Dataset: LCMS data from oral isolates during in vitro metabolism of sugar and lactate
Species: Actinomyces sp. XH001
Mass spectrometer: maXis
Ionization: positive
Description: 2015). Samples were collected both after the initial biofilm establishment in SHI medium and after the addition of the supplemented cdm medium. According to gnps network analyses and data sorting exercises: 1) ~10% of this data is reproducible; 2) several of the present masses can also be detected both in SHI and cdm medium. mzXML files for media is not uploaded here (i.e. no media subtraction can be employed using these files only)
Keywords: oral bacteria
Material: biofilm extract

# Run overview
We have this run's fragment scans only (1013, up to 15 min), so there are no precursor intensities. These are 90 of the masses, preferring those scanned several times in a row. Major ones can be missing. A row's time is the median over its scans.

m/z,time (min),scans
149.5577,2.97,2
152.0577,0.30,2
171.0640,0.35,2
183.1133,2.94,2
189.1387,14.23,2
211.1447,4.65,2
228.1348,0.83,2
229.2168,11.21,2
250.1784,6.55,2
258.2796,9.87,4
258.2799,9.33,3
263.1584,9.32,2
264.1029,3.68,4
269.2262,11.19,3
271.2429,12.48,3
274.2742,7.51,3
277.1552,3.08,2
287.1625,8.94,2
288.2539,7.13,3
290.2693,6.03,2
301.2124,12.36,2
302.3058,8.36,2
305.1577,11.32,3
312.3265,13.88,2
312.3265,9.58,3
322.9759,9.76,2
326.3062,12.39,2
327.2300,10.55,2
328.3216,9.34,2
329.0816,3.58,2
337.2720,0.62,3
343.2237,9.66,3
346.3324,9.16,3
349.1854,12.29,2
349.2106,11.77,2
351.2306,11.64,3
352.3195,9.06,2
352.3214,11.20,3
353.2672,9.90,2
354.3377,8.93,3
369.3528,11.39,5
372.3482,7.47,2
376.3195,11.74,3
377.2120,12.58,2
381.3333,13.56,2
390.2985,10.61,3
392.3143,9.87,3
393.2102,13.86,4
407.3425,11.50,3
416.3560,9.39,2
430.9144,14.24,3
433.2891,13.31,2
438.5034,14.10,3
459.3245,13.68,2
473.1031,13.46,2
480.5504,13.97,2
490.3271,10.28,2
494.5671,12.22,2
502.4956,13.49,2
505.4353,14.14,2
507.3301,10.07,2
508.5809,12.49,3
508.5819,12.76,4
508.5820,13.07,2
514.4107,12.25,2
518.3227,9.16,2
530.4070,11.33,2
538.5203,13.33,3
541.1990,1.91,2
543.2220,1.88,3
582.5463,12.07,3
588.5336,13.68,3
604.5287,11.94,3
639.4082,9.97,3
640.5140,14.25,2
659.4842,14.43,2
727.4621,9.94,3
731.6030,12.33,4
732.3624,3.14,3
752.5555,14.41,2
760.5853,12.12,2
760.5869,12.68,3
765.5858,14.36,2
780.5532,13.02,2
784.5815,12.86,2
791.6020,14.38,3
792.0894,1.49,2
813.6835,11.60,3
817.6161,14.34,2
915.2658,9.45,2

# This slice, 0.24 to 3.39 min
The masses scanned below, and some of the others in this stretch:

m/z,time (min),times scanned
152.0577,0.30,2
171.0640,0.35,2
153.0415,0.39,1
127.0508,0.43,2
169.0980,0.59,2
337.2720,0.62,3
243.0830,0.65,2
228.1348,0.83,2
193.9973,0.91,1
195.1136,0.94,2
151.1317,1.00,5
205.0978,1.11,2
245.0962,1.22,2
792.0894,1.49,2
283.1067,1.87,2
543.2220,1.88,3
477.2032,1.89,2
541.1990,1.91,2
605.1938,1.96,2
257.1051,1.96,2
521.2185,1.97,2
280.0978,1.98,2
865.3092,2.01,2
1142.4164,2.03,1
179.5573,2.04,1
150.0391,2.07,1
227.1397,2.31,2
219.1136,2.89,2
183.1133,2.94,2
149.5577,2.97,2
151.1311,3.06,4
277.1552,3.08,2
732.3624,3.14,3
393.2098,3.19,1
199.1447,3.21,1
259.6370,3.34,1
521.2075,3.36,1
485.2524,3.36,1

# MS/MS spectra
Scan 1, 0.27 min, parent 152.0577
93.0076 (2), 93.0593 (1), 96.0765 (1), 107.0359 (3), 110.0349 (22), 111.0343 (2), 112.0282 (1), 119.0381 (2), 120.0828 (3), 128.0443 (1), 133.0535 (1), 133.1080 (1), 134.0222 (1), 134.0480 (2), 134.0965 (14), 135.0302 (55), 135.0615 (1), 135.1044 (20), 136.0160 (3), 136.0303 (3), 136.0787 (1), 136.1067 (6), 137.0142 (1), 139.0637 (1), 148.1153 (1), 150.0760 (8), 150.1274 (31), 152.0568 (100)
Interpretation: The ion is C5H6N5O+.

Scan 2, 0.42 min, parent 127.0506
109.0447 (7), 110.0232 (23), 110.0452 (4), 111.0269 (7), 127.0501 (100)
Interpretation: Likely formula C5H6N2O2 ([M+H]+, ion C5H7N2O2+). Confidence 0.92.
Candidates for C5H6N2O2 [M+H]+, with the chance of each: 6-methyl-1H-pyrimidine-2,4-dione, Cc1cc(=O)[nH]c(=O)[nH]1 35%; something else 65%
Peaks: 110.0232 = C5H4NO2+ (loss of NH3); 127.0501 = precursor

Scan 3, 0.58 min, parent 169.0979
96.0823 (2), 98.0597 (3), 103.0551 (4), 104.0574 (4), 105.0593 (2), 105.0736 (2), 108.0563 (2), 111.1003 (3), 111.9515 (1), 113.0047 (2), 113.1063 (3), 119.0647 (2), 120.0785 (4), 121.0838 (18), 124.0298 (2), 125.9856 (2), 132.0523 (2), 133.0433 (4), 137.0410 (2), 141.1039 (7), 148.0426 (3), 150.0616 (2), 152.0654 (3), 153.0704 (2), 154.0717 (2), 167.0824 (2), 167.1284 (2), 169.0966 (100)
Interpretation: Tentative composition C8H13N2O2+. This scan alone may not settle the call.

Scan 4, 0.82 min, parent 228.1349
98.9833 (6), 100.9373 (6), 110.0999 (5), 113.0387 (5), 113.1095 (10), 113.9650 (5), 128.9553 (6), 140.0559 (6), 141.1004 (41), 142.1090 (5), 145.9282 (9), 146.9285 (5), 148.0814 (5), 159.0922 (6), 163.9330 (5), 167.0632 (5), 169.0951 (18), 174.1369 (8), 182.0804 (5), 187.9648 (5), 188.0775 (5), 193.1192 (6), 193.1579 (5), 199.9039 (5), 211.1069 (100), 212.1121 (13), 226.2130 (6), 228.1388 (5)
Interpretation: Likely formula C10H17N3O3 ([M+H]+, ion C10H18N3O3+). Confidence 0.89. Class: Carboxylic acids and derivatives. This scan alone may not settle the call.
Candidates for C10H17N3O3 [M+H]+, with the chance of each: CC(C)CC1NC(=O)C(CC(N)=O)NC1=O 18%; Cordycedipeptide A, CCC(C)C1NC(=O)C(CC(N)=O)NC1=O 7%; something else 75%
Peaks: 113.0387 = C9H5+; 141.1004 = C7H13N2O+ (loss of C3H5NO2); 169.0951 = C8H13N2O2+ (loss of C2H5NO); 182.0804 = C9H12NO3+ (loss of CH6N2); 211.1069 = C10H15N2O3+ (loss of NH3)

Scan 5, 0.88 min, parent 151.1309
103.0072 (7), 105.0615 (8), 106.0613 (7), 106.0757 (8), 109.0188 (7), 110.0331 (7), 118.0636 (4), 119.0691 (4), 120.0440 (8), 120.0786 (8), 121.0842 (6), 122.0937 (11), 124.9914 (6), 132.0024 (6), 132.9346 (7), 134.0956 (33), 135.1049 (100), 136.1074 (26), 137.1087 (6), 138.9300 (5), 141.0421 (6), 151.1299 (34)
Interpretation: Fragments with one fitting formula: 121.0842 C5H13O3+. No confident formula. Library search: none.

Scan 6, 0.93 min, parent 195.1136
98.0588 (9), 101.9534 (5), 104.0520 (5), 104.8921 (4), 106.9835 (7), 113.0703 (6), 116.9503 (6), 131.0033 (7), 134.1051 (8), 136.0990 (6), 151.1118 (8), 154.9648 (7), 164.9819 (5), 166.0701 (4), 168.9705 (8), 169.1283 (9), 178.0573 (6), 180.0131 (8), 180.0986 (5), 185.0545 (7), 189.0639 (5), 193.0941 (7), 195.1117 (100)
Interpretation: Tentative composition C10H15N2O2+. This scan alone may not settle the call.

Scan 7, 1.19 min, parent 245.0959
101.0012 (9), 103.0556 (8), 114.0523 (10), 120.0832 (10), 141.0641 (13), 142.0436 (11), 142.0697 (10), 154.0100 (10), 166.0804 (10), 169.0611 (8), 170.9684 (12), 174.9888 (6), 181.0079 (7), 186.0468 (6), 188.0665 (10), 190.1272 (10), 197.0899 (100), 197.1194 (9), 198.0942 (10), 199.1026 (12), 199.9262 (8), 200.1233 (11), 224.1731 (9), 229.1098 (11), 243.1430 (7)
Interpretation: [M+H]+ of C10H16N2O3S; a weak lead is CSCCC1NC(=O)C2CC(O)CN2C1=O or something close to it. This scan alone may not settle the call. Confidence 0.52.
Peaks: 120.0832 = C5H14NS+; 141.0641 = C6H9N2O2+; 142.0697 = C7H12NS+; 169.0611 = C7H9N2O3+ (loss of C3H8S); 197.0899 = C9H13N2O3+ (loss of CH4S)

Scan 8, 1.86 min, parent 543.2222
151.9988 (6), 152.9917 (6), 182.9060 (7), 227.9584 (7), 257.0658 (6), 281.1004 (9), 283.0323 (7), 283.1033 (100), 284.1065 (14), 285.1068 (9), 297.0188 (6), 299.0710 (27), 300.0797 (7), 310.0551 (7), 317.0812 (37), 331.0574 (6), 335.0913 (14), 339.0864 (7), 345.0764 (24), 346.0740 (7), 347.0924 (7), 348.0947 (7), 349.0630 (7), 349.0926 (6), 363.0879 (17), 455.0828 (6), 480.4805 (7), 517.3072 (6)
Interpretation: The ion is C28H32N4NaO6+. This scan alone may not settle the call. Confidence 0.96.
Peaks: 300.0797 = C18H10N3O2+; 346.0740 = C20H12NO5+; 363.0879 = C21H15O6+

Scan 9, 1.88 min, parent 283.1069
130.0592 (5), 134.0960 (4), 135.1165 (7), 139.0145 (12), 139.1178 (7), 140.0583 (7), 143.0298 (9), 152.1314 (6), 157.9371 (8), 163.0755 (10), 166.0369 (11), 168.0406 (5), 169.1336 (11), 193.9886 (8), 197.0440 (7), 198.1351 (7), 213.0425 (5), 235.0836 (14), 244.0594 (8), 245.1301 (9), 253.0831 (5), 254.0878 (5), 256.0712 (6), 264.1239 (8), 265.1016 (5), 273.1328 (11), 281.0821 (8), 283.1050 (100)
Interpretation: Tentative composition C14H16N2NaO3+. This ion alone may not settle the call.

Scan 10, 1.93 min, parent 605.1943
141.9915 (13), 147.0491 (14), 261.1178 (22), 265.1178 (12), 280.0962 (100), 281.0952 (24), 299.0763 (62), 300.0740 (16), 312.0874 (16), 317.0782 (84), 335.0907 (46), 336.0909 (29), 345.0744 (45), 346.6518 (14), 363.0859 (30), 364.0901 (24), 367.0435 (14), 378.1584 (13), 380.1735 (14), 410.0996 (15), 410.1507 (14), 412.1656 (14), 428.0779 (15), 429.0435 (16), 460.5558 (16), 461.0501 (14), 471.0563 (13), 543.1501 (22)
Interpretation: Tentative formulas, best first: C35H29N2O8+, score 0.11. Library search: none.

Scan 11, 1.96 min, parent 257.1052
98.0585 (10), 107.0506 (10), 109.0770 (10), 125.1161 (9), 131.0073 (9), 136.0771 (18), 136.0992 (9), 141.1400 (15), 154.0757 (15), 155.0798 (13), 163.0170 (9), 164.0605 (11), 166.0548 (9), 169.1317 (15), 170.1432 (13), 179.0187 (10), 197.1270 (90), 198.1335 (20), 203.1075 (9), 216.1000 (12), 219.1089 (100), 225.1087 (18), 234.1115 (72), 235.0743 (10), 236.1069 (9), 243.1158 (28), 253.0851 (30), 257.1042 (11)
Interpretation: Fragments with one fitting formula: 141.1400 C8H17N2+, 109.0770 C6H9N2+. No confident formula. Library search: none.

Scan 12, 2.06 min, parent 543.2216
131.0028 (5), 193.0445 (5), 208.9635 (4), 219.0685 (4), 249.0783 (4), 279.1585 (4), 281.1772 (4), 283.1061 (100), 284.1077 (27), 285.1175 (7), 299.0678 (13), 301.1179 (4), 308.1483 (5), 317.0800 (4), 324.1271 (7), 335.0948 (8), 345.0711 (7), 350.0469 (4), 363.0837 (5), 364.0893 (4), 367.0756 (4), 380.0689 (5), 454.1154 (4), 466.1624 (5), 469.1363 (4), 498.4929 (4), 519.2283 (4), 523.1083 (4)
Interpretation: The ion is C28H32N4NaO6+. This scan alone may not settle the call. Confidence 0.96.
Peaks: 466.1624 = C27H25NNaO5+ (loss of CH7N3O); 519.2283 = C28H31N4O6+ (loss of HNa)

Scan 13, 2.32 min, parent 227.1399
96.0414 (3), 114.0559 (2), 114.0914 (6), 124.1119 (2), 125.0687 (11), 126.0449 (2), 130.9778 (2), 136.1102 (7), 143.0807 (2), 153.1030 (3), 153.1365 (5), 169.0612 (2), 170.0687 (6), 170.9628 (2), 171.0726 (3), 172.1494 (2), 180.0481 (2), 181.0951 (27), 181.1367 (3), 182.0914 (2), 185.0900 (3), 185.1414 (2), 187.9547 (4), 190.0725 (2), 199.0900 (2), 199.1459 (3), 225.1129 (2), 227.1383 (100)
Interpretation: Likely formula C11H18N2O3 ([M+H]+, ion C11H19N2O3+). Confidence 0.92. Class: Carboxylic acids and derivatives. This scan alone may not settle the call.
Peaks: 114.0559 = C5H8NO2+; 114.0914 = C6H12NO+; 124.1119 = C8H14N+; 136.1102 = C9H14N+ (loss of C2H5NO3); 143.0807 = C6H11N2O2+ (loss of C5H8O); 153.1030 = C8H13N2O+ (loss of C3H6O2); 153.1365 = C9H17N2+ (loss of C2H2O3); 169.0612 = C7H9N2O3+ (loss of C4H10); 181.0951 = C9H13N2O2+ (loss of C2H6O); 185.0900 = C8H13N2O3+ (loss of C3H6); 199.1459 = C10H19N2O2+ (loss of CO); 227.1383 = precursor

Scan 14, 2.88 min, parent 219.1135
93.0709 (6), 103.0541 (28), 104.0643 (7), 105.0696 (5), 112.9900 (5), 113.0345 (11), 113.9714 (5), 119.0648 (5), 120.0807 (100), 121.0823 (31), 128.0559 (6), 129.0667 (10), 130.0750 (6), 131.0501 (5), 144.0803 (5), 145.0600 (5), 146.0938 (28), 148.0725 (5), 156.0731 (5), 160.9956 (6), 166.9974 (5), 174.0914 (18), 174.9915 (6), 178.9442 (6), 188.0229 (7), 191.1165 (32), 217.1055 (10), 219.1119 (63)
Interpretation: Likely formula C12H14N2O2 ([M+H]+, ion C12H15N2O2+). Confidence 0.91. Class: Carboxylic acids and derivatives.
Candidates for C12H14N2O2 [M+H]+, with the chance of each: Cyclo(L-Phe-Ala), CC1NC(=O)C(Cc2ccccc2)NC1=O 52%; something else 48%
Peaks: 93.0709 = C7H9+; 103.0541 = C8H7+; 105.0696 = C8H9+; 113.0345 = C4H5N2O2+; 120.0807 = C8H10N+ (loss of C4H5NO2); 129.0667 = C5H9N2O2+ (loss of C7H6); 131.0501 = C9H7O+ (loss of C3H8N2O); 144.0803 = C10H10N+ (loss of C2H5NO2); 174.0914 = C11H12NO+ (loss of CH3NO); 191.1165 = C11H15N2O+ (loss of CO)

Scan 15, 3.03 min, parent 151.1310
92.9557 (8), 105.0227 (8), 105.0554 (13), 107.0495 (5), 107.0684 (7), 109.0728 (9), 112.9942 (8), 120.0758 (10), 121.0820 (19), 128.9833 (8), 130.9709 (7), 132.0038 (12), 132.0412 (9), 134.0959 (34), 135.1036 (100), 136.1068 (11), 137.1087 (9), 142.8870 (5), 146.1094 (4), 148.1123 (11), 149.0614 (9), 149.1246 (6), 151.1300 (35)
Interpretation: Fragments with one fitting formula: 107.0684 C4H11O3+. No confident formula. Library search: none.

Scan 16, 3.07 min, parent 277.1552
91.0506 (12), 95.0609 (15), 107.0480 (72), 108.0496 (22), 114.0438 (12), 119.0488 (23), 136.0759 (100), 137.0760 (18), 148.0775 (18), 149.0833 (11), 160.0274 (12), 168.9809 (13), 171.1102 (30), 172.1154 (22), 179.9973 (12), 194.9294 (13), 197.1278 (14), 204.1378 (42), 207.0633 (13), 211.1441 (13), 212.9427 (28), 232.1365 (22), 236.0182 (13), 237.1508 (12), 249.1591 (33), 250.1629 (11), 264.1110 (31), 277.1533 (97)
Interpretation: Likely formula C15H20N2O3 ([M+H]+, ion C15H21N2O3+). Confidence 0.72. Class: Carboxylic acids and derivatives.
Candidates for C15H20N2O3 [M+H]+, with the chance of each: Cyclo(Tyr-Leu), CC(C)CC1NC(=O)C(Cc2ccc(O)cc2)NC1=O 14%; CCC(C)C1NC(=O)C(Cc2ccc(O)cc2)NC1=O 8%; something else 78%
Peaks: 91.0506 = C2H7N2O2+; 95.0609 = C5H7N2+; 107.0480 = C7H7O+; 119.0488 = C8H7O+; 136.0759 = C8H10NO+; 197.1278 = C10H17N2O2+ (loss of C5H4O); 204.1378 = C13H18NO+ (loss of C2H3NO2); 211.1441 = C11H19N2O2+ (loss of C4H2O); 237.1508 = C14H21O3+ (loss of CN2); 249.1591 = C14H21N2O2+ (loss of CO); 277.1533 = precursor

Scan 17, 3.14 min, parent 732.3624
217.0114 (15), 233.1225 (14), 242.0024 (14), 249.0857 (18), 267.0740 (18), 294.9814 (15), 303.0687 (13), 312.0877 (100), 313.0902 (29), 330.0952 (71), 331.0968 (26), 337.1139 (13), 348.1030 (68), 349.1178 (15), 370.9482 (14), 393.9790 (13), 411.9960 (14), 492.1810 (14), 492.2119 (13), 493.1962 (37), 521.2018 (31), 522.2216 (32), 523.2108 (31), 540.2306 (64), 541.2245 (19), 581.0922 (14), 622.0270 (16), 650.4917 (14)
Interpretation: Tentative formulas, best first: C38H54NO13+, score 0.20; C35H58NO13S+, score 0.09. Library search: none.

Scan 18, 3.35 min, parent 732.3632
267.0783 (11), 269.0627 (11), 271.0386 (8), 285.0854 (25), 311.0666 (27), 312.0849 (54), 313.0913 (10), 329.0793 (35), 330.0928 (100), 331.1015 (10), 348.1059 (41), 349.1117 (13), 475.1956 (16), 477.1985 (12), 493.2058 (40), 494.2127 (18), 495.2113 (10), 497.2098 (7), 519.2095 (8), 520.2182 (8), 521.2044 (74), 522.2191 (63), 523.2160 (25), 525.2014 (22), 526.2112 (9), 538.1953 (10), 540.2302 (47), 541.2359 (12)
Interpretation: Tentative formulas, best first: C38H54NO13+, score 0.16. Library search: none.

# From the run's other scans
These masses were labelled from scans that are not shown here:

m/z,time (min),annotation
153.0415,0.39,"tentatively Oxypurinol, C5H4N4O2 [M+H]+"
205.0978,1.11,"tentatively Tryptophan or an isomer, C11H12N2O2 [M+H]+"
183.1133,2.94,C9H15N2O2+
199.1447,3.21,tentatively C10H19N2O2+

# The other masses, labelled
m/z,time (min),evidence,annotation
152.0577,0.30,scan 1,probably C5H6N5O+
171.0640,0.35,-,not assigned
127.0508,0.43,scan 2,probably C5H6N2O2 [M+H]+
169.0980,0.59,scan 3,tentatively C8H13N2O2+
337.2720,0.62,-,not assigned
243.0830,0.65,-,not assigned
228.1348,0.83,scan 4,probably C10H17N3O3 [M+H]+
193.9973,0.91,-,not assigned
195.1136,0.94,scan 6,tentatively C10H15N2O2+
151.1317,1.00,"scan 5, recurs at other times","not assigned (perhaps background, or a peak's tail)"
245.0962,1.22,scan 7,"tentatively CSCCC1NC(=O)C2CC(O)CN2C1=O or an isomer, C10H16N2O3S [M+H]+"
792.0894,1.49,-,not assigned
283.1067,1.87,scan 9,tentatively C14H16N2NaO3+
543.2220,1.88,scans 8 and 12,probably C28H32N4NaO6+
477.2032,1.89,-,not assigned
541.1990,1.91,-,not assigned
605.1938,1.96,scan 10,not assigned
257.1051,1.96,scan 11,not assigned
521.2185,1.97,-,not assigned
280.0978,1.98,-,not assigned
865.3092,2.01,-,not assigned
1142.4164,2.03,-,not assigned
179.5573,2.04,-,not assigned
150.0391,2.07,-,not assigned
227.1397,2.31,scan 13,probably C11H18N2O3 [M+H]+
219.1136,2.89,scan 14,probably C12H14N2O2 [M+H]+
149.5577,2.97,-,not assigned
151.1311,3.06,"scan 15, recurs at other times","not assigned (perhaps background, or a peak's tail)"
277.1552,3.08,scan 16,probably C15H20N2O3 [M+H]+
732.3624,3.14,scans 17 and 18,not assigned
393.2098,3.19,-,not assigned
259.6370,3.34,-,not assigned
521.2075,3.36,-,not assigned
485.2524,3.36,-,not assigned